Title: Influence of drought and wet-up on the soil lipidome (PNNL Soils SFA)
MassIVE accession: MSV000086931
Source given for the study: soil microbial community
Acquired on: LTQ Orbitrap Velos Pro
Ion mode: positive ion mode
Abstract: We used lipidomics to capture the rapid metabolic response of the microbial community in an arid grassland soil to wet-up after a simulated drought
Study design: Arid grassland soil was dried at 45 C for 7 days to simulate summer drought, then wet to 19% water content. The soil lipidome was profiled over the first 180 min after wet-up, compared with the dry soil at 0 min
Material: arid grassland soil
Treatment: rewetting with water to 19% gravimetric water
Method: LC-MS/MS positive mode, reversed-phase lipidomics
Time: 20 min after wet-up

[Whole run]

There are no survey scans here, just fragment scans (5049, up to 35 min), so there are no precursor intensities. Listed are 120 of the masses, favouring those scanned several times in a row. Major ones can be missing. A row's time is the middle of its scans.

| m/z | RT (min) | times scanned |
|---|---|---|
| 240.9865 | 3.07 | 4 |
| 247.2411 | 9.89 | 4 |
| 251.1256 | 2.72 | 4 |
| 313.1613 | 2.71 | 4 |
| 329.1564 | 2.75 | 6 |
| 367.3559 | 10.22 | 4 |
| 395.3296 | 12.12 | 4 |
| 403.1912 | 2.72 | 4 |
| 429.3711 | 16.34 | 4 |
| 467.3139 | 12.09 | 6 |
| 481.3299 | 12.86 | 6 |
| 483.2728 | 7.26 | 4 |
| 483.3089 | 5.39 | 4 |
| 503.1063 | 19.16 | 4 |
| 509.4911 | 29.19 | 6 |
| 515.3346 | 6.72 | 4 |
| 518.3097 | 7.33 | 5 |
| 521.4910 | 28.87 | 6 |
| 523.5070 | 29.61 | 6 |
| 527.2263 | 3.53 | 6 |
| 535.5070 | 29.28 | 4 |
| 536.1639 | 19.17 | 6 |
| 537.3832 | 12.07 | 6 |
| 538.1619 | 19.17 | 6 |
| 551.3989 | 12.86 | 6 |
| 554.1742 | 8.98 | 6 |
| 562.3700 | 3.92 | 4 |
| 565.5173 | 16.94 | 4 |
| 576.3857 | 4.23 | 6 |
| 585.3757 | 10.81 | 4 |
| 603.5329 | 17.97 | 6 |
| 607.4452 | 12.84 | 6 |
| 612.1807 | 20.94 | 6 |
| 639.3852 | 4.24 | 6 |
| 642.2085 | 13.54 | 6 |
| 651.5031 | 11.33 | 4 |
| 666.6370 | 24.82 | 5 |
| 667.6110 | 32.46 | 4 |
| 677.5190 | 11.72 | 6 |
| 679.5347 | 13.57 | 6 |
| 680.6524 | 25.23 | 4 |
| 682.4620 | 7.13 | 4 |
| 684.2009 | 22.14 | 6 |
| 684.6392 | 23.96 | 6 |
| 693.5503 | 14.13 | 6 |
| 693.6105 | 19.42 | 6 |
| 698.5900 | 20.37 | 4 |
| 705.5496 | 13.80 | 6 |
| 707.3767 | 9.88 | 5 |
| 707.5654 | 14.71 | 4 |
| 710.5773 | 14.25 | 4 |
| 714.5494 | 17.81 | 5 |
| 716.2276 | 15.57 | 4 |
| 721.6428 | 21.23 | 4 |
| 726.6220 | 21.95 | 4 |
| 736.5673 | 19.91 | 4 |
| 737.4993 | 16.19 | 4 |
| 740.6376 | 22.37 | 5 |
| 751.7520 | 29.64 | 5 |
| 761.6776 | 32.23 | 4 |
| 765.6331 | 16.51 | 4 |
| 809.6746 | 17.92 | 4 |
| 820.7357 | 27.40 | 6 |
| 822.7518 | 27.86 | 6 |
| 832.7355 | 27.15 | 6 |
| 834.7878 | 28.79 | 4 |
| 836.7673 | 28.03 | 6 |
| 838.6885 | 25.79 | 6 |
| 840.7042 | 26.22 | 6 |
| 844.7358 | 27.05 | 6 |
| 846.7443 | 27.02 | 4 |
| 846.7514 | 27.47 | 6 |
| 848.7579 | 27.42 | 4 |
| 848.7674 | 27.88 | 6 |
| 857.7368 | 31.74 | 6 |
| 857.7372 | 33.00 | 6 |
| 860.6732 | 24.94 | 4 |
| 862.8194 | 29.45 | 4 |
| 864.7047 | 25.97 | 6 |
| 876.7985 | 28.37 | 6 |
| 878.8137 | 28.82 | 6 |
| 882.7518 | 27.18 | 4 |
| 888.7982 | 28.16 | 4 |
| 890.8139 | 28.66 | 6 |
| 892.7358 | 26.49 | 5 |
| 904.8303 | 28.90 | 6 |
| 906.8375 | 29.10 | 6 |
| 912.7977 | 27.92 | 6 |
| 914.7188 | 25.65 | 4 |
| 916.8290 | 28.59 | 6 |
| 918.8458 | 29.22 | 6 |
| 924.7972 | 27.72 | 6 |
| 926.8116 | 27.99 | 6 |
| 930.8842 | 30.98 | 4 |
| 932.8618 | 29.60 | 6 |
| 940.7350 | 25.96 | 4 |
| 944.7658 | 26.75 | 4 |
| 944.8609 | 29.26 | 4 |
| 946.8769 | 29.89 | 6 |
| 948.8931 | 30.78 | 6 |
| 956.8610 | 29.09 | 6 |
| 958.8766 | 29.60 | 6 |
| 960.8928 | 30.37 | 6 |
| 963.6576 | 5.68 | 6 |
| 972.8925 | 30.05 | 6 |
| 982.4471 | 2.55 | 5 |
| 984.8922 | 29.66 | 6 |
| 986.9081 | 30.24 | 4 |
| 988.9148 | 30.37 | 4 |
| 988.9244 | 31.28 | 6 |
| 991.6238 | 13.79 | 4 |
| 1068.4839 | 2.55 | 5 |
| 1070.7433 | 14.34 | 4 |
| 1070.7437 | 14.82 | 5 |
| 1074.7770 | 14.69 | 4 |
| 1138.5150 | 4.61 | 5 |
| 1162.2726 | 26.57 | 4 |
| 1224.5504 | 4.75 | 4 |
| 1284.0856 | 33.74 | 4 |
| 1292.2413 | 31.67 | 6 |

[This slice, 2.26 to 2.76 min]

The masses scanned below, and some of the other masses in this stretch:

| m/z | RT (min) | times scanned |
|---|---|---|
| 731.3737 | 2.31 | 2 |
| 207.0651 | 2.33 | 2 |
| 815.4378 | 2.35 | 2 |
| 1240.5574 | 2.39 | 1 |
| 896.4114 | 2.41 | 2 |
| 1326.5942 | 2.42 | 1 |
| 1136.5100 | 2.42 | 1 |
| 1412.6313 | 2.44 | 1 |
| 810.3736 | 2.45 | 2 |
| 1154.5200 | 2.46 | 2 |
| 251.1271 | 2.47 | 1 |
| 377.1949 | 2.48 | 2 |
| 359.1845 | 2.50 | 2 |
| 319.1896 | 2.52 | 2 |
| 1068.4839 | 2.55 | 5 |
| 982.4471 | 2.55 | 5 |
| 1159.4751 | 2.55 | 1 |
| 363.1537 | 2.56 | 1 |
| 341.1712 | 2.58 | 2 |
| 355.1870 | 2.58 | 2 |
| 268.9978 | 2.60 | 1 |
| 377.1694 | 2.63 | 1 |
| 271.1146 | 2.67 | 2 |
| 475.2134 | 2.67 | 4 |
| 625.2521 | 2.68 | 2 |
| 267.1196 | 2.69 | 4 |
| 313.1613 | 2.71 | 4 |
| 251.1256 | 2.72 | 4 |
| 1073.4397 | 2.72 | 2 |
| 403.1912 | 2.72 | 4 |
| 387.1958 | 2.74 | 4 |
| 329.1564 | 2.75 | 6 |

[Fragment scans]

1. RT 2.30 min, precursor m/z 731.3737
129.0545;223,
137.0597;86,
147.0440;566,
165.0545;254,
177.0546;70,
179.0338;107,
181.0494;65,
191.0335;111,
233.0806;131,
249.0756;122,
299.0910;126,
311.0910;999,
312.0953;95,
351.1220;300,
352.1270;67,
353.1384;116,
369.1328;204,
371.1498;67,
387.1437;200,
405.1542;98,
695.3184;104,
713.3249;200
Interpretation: Fragments with one fitting formula: 137.0597 C8H9O2+, 129.0545 C6H9O3+. Tentative formulas, best first: C41H56NaO10+ 0.10.

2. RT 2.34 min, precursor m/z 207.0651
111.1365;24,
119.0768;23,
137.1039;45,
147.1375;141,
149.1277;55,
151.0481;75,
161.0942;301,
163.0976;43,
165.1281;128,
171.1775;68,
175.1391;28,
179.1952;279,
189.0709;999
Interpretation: Ion formula probably C11H11O4+. This scan alone may not settle the call. Much of the strong signal is not assigned to this ion.

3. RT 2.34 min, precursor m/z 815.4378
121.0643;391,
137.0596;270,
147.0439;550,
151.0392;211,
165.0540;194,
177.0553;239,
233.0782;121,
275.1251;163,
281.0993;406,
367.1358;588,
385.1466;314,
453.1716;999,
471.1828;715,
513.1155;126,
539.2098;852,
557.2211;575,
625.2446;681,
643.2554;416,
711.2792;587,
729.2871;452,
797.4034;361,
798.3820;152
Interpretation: Fragments with one fitting formula: 137.0596 C8H9O2+, 121.0643 C8H9O+.

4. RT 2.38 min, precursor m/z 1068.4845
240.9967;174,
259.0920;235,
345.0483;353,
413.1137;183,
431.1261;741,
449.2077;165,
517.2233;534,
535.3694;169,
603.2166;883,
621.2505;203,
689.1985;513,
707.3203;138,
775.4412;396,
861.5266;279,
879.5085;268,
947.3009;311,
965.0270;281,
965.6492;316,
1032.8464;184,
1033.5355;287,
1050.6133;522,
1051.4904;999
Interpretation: Ion formula probably C48H78NO25+. This scan alone may not settle the call. Estimated probability 0.85.
Fragment ions:
- 240.9967: C9H5O8+
- 345.0483: C16H11NO8+•
- 413.1137: C11H25O16+
- 431.1261: C29H19O4+
- 449.2077: C31H29O3+
- 517.2233: C34H31NO4+•
- 603.2166: C26H37NO15+•
- 621.2505: C31H41O13+
- 775.4412: C46H63O10+

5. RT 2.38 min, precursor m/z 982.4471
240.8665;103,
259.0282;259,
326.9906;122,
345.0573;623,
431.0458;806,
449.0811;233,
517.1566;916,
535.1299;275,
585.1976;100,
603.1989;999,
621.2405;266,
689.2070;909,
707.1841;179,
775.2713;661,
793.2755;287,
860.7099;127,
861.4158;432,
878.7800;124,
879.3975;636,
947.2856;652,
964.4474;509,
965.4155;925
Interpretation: Ion formula probably C44H72NO23+. This scan alone may not settle the call. Estimated probability 0.82.
Fragment ions:
- 259.0282: C6H11O11+
- 517.1566: C40H21O+
- 603.1989: C22H37NO18+•
- 707.1841: C25H39O23+
- 775.2713: C30H49NO22+•
- 793.2755: C34H49O21+
- 861.4158: C37H67NO21+•
- 965.4155: C44H69O23+ (NH3 lost)

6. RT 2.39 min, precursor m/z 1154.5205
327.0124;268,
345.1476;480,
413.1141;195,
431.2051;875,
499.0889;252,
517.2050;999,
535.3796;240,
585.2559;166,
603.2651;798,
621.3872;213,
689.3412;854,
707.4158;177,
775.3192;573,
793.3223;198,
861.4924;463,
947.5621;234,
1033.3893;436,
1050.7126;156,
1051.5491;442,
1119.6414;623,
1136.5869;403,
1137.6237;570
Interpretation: Ion formula probably C52H84NO27+. This scan alone may not settle the call. Estimated probability 0.85.
Fragment ions:
- 345.1476: C23H21O3+
- 431.2051: C24H31O7+
- 499.0889: C27H17NO9+•
- 517.2050: C27H33O10+
- 707.4158: C35H63O14+
- 775.3192: C32H55O21+

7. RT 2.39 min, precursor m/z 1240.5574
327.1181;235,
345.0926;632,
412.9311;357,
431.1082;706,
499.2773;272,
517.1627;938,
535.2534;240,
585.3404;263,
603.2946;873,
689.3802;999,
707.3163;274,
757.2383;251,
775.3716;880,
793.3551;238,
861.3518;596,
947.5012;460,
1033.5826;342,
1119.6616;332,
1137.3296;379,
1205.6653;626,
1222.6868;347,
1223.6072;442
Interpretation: Ion formula C56H90NO29+; adduct and structure open. This scan alone may not settle the call.

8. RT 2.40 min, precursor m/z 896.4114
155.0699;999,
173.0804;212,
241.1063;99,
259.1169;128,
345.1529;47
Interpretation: Likely CC(O)CC(=O)OC(C)CC(=O)OC(C)CC(=O)OC(C)CC(=O)OC(C)CC(=O)OC(C)CC(=O)OC(C)CC(=O)OC(C)CC(=O)OC(C)CC(=O)OC(C)CC(=O)O (C40H62O21, [M+NH4]+). Estimated probability 0.72. Class: Carboxylic acids and derivatives.
Structure candidates for C40H62O21 [M+NH4]+, most likely first:
- CC(O)CC(=O)OC(C)CC(=O)OC(C)CC(=O)OC(C)CC(=O)OC(C)CC(=O)OC(C)CC(=O)OC(C)CC(=O)OC(C)CC(=O)OC(C)CC(=O)OC(C)CC(=O)O 0.72
- not listed 0.28
Fragment ions:
- 155.0699: C8H11O3+
- 173.0804: C8H13O4+
- 241.1063: C12H17O5+
- 259.1169: C12H19O6+
- 345.1529: C16H25O8+

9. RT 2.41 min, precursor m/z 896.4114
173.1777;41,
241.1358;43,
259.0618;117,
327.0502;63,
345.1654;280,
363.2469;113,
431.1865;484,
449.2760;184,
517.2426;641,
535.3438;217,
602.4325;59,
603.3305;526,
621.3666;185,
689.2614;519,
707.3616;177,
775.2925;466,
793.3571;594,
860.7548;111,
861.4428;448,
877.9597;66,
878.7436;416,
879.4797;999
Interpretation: Ion formula probably C40H66NO21+. This scan alone may not settle the call.

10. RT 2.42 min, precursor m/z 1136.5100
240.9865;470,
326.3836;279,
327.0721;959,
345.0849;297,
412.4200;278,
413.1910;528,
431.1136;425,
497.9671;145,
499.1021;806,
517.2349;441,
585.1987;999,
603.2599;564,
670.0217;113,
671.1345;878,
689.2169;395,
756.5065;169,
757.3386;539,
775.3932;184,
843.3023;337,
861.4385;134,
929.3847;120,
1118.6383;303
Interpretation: Ion formula probably C52H82NO26+. This ion alone may not settle the call.

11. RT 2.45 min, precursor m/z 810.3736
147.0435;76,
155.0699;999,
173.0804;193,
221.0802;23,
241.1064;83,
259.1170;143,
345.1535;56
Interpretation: [M+NH4]+ of C36H56O19; best candidate, uncertain: CC(O)CC(=O)OC(C)CC(=O)OC(C)CC(=O)OC(C)CC(=O)OC(C)CC(=O)OC(C)CC(=O)OC(C)CC(=O)OC(C)CC(=O)OC(C)CC(=O)O. Estimated probability 0.67.
Structure candidates for C36H56O19 [M+NH4]+, most likely first:
- CC(O)CC(=O)OC(C)CC(=O)OC(C)CC(=O)OC(C)CC(=O)OC(C)CC(=O)OC(C)CC(=O)OC(C)CC(=O)OC(C)CC(=O)OC(C)CC(=O)O 0.67
- not listed 0.33
Fragment ions:
- 147.0435: C9H7O2+
- 155.0699: C8H11O3+
- 173.0804: C8H13O4+
- 241.1064: C12H17O5+
- 259.1170: C12H19O6+
- 345.1535: C16H25O8+

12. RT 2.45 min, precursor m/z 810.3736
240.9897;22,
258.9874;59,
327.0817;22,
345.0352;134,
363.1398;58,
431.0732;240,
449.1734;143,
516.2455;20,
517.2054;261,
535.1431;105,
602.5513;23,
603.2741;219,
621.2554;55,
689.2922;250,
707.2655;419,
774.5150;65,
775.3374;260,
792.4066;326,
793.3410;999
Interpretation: Ion formula probably C36H60NO19+. This scan alone may not settle the call.

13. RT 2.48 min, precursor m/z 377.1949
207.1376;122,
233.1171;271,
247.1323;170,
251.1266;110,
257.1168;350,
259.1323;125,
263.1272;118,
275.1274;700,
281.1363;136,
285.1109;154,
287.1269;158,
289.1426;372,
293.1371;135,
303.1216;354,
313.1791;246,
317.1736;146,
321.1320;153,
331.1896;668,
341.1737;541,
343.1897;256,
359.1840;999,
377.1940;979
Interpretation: C21H29O6+; most likely C21H28O6 as [M+H]+. No structure assigned. Estimated probability 0.77.
Fragment ions:
- 207.1376: C13H19O2+
- 233.1171: C14H17O3+
- 247.1323: C15H19O3+
- 251.1266: C14H19O4+
- 257.1168: C16H17O3+
- 259.1323: C16H19O3+
- 263.1272: C15H19O4+
- 275.1274: C16H19O4+
- 281.1363: C15H21O5+ (C6H8O lost)
- 287.1269: C17H19O4+ (C4H10O2 lost)
- 289.1426: C17H21O4+ (C4H8O2 lost)
- 293.1371: C16H21O5+ (C5H8O lost)
- 303.1216: C17H19O5+ (C4H10O lost)
- 313.1791: C20H25O3+ (CH2O2 + H2O lost)
- 317.1736: C19H25O4+ (C2H4O2 lost)
- 321.1320: C17H21O6+ (C4H8 lost)
- 331.1896: C20H27O4+ (CH2O2 lost)
- 341.1737: C21H25O4+ (2 H2O lost)
- 359.1840: C21H27O5+ (H2O lost)
- 377.1940: precursor

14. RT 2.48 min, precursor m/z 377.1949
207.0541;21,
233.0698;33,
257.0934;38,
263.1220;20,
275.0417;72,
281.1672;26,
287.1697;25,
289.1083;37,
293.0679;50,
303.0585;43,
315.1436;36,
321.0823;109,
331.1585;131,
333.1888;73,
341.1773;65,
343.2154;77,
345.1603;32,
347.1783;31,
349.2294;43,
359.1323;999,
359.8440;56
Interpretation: Ion formula C21H29O6+; adduct and structure open. This scan alone may not settle the call. Much of the strong signal is not assigned to this ion.

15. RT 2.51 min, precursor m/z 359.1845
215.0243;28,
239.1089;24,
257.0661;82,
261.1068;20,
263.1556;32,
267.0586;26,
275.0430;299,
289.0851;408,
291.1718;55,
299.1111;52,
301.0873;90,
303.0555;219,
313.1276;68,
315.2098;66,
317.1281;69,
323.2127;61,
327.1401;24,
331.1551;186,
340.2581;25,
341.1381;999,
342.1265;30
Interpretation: Appears at about the same time as scan 13, and the two masses fit one molecule, C21H28O6, as [M+H]+ there and [M+H-H2O]+ here. The ion is then C21H27O5+.

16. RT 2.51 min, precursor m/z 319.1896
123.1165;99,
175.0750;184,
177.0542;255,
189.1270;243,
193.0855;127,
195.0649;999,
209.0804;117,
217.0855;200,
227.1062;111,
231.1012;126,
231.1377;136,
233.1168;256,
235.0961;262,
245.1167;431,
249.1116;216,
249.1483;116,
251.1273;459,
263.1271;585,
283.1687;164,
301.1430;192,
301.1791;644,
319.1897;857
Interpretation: Ion formula C19H27O4+; adduct and structure open. Estimated probability 1.00.
Fragment ions:
- 123.1165: C9H15+
- 175.0750: C11H11O2+
- 177.0542: C10H9O3+
- 189.1270: C13H17O+
- 193.0855: C11H13O3+
- 195.0649: C10H11O4+
- 209.0804: C11H13O4+
- 217.0855: C13H13O3+
- 231.1012: C14H15O3+ (C5H12O lost)
- 231.1377: C15H19O2+ (C4H8O2 lost)
- 233.1168: C14H17O3+ (C5H10O lost)
- 235.0961: C13H15O4+ (C6H12 lost)
- 245.1167: C15H17O3+ (C4H10O lost)
- 249.1116: C14H17O4+ (C5H10 lost)
- 249.1483: C15H21O3+ (C4H6O lost)
- 251.1273: C14H19O4+ (C5H8 lost)
- 263.1271: C15H19O4+ (C4H8 lost)
- 283.1687: C19H23O2+ (2 H2O lost)
- 301.1791: C19H25O3+ (H2O lost)
- 319.1897: precursor

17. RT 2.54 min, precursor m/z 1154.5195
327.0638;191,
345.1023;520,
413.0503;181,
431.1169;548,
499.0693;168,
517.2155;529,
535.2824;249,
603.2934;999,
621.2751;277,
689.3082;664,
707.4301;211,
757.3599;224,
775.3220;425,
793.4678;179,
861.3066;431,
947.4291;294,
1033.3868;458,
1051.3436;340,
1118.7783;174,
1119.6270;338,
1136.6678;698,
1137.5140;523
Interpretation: Ion formula probably C52H84NO27+. This ion alone may not settle the call. Estimated probability 0.82.
Fragment ions:
- 327.0638: C21H11O4+
- 345.1023: C11H21O12+
- 413.0503: C20H13O10+
- 431.1169: C18H23O12+
- 499.0693: C20H19O15+
- 517.2155: C38H29O2+
- 757.3599: C37H57O16+
- 775.3220: C32H55O21+
- 793.4678: C43H69O13+
- 861.3066: C31H57O27+
- 947.4291: C41H71O24+
- 1137.5140: C52H83NO26+•

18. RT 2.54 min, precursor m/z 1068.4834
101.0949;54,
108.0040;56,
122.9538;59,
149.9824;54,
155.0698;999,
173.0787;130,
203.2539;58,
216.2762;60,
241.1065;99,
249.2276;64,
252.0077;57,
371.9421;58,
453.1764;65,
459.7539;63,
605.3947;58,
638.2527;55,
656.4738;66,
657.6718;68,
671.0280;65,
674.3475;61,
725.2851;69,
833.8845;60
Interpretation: C48H78NO25+; most likely C48H74O25 as [M+NH4]+. No structure assigned. This ion alone may not settle the call. Estimated probability 0.80.
Fragment ions:
- 101.0949: C6H13O+
- 155.0698: C8H11O3+
- 241.1065: C12H17O5+
- 656.4738: C36H66NO9+
- 725.2851: C31H49O19+

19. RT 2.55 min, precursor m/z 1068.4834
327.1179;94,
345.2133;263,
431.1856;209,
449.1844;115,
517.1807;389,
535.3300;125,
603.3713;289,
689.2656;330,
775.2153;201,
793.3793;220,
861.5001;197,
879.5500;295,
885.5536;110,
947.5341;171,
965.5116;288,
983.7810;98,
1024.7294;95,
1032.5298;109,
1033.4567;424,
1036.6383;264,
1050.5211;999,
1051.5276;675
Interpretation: Ion formula probably C48H78NO25+. This scan alone may not settle the call.

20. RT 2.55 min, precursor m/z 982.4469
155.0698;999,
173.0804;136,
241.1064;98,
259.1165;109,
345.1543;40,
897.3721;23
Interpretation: C44H72NO23+; most likely C44H68O23 as [M+NH4]+. No structure assigned. Estimated probability 0.85.
Structure candidates for C44H68O23 [M+NH4]+, most likely first:
- CC(O)CC(=O)OC(C)CC(=O)OC(C)CC(=O)OC(C)CC(=O)OC(C)CC(=O)OC(C)CC(=O)OC(C)CC(=O)OC(C)CC(=O)OC(C)CC(=O)OC(C)CC(=O)OC(C)CC(=O)O (in silico) 0.20
- not listed 0.80
Fragment ions:
- 155.0698: C8H11O3+
- 173.0804: C8H13O4+
- 241.1064: C12H17O5+
- 259.1165: C12H19O6+
- 345.1543: C16H25O8+

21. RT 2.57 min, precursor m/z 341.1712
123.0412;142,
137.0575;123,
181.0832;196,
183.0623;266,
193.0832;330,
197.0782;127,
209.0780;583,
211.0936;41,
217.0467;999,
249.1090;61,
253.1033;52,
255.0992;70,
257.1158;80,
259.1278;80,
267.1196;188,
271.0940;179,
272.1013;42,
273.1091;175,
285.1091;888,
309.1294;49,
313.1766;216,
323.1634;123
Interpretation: C19H26NaO4+; most likely C19H26O4 as [M+Na]+. No structure assigned. This ion alone may not settle the call. Estimated probability 0.84.
Fragment ions:
- 123.0412: C5H8NaO2+
- 137.0575: C6H10NaO2+
- 181.0832: C8H14NaO3+
- 183.0623: C7H12NaO4+
- 193.0832: C9H14NaO3+
- 197.0782: C8H14NaO4+
- 209.0780: C9H14NaO4+
- 211.0936: C9H16NaO4+
- 217.0467: C10H10NaO4+
- 249.1090: C12H18NaO4+ (C7H8 lost)
- 255.0992: C14H16NaO3+ (C5H10O lost)
- 257.1158: C16H17O3+
- 271.0940: C14H16NaO4+ (C5H10 lost)
- 273.1091: C14H18NaO4+ (C5H8 lost)
- 285.1091: C15H18NaO4+ (C4H8 lost)
- 313.1766: C18H26NaO3+ (CO lost)

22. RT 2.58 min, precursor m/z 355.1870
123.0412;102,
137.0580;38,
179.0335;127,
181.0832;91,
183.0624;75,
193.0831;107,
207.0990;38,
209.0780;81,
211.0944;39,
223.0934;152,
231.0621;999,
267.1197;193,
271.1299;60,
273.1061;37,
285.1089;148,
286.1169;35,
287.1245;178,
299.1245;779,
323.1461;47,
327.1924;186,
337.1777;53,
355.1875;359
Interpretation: Ion formula probably C20H28NaO4+. Estimated probability 0.70.
Structure candidates for C20H28O4 [M+Na]+, most likely first:
- CCC(C)C(=O)C1=C(O)C(=O)C(CC=C(C)C)(CC=C(C)C)C1=O 0.11
- CC(C)=CCC1(CC=C(C)C)C(=O)C=C(O)C(C(=O)C(C)C)=C1O 0.06
- not listed 0.83
Fragment ions:
- 123.0412: C5H8NaO2+
- 179.0335: C9H7O4+
- 181.0832: C8H14NaO3+
- 183.0624: C7H12NaO4+
- 193.0831: C9H14NaO3+
- 209.0780: C9H14NaO4+
- 223.0934: C10H16NaO4+
- 231.0621: C11H12NaO4+
- 271.1299: C15H20NaO3+ (C5H8O lost)
- 285.1089: C15H18NaO4+ (C5H10 lost)
- 287.1245: C15H20NaO4+ (C5H8 lost)
- 299.1245: C16H20NaO4+ (C4H8 lost)
- 327.1924: C19H28NaO3+ (CO lost)
- 337.1777: C20H26NaO3+ (H2O lost)
- 355.1875: precursor

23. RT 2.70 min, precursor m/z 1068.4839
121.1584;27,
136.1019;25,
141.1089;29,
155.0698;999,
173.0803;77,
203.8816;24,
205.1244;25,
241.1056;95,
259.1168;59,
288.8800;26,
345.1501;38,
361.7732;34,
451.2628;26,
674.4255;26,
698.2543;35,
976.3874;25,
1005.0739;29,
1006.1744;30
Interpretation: C48H78NO25+; most likely C48H74O25 as [M+NH4]+. No structure assigned. Estimated probability 0.86.
Structure candidates for C48H74O25 [M+NH4]+, most likely first:
- CC(O)CC(=O)OC(C)CC(=O)OC(C)CC(=O)OC(C)CC(=O)OC(C)CC(=O)OC(C)CC(=O)OC(C)CC(=O)OC(C)CC(=O)OC(C)CC(=O)OC(C)CC(=O)OC(C)CC(=O)OC(C)CC(=O)O (in silico) 0.21
- not listed 0.79
Fragment ions:
- 155.0698: C8H11O3+
- 173.0803: C8H13O4+
- 241.1056: C12H17O5+
- 259.1168: C12H19O6+

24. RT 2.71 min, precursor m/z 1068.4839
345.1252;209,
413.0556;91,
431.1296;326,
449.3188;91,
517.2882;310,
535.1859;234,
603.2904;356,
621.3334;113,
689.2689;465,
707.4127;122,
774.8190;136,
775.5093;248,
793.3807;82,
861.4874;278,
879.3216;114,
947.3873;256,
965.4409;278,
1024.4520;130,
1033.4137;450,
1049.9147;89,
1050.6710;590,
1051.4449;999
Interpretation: Ion formula probably C48H78NO25+. This scan alone may not settle the call.

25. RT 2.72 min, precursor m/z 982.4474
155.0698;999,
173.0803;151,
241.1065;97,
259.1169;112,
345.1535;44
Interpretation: C44H72NO23+; most likely C44H68O23 as [M+NH4]+. No structure assigned. Estimated probability 0.87.
Structure candidates for C44H68O23 [M+NH4]+, most likely first:
- CC(O)CC(=O)OC(C)CC(=O)OC(C)CC(=O)OC(C)CC(=O)OC(C)CC(=O)OC(C)CC(=O)OC(C)CC(=O)OC(C)CC(=O)OC(C)CC(=O)OC(C)CC(=O)OC(C)CC(=O)O (in silico) 0.20
- not listed 0.80
Fragment ions:
- 155.0698: C8H11O3+
- 173.0803: C8H13O4+
- 241.1065: C12H17O5+
- 259.1169: C12H19O6+
- 345.1535: C16H25O8+

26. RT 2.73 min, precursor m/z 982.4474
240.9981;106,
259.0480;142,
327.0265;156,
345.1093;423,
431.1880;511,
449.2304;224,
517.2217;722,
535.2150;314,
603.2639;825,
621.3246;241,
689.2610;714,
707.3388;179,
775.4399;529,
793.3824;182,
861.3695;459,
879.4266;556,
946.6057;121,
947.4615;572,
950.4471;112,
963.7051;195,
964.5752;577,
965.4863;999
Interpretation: Ion formula probably C44H72NO23+. This scan alone may not settle the call.

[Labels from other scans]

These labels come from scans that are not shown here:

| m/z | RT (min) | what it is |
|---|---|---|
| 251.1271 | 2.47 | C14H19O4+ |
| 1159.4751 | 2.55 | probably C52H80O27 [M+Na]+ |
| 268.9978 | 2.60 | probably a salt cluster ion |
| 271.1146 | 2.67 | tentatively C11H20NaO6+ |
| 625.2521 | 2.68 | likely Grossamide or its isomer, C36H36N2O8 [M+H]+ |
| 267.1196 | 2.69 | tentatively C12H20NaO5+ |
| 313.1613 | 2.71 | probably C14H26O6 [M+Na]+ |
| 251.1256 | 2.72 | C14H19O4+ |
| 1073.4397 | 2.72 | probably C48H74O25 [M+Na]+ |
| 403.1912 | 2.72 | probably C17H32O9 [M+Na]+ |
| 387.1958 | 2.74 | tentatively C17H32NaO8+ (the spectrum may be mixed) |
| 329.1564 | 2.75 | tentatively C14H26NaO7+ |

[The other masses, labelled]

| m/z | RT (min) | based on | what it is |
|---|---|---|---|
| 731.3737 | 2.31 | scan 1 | unknown |
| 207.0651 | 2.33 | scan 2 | tentatively C11H11O4+ (the spectrum may be mixed) |
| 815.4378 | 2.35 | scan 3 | unknown |
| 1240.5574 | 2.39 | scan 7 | probably C56H90NO29+ |
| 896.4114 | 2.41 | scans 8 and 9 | likely CC(O)CC(=O)OC(C)CC(=O)OC(C)CC(=O)OC(C)CC(=O)OC(C)CC(=O)OC(C)CC(=O)OC(C)CC(=O)OC(C)CC(=O)OC(C)CC(=O)OC(C)CC(=O)O, C40H62O21 [M+NH4]+ |
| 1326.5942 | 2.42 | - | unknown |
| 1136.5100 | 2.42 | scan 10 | tentatively C52H82NO26+ |
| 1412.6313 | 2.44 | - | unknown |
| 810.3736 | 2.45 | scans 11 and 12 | tentatively CC(O)CC(=O)OC(C)CC(=O)OC(C)CC(=O)OC(C)CC(=O)OC(C)CC(=O)OC(C)CC(=O)OC(C)CC(=O)OC(C)CC(=O)OC(C)CC(=O)O, C36H56O19 [M+NH4]+, usually a lab contaminant |
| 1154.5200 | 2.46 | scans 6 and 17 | tentatively C52H84NO27+ |
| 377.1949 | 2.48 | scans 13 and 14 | probably C21H28O6 [M+H]+ |
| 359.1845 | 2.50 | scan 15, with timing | probably [M+H-H2O]+ of the molecule that gives 377.1949 (C21H28O6) |
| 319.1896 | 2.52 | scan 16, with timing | probably [M+H]+ of the molecule that gives 341.1712 (C19H26O4) |
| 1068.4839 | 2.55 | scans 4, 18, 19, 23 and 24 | probably C48H74O25 [M+NH4]+ |
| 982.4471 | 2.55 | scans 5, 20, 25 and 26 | probably C44H68O23 [M+NH4]+ |
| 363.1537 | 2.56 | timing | probably [M+2Na-H]+ of the molecule that gives 341.1712 (C19H26O4) |
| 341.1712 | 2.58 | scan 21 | probably C19H26O4 [M+Na]+ |
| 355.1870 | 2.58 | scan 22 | tentatively C20H28NaO4+ |
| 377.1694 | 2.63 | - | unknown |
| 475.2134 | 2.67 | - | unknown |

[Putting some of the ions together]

- At 2.48 min, 2 masses probably come from one molecule, C21H28O6: 377.1949 [M+H]+ and 359.1845 [M+H-H2O]+.
- At 2.58 min, 3 masses probably come from one molecule, C19H26O4: 341.1712 [M+Na]+, 319.1896 [M+H]+ and 363.1537 [M+2Na-H]+.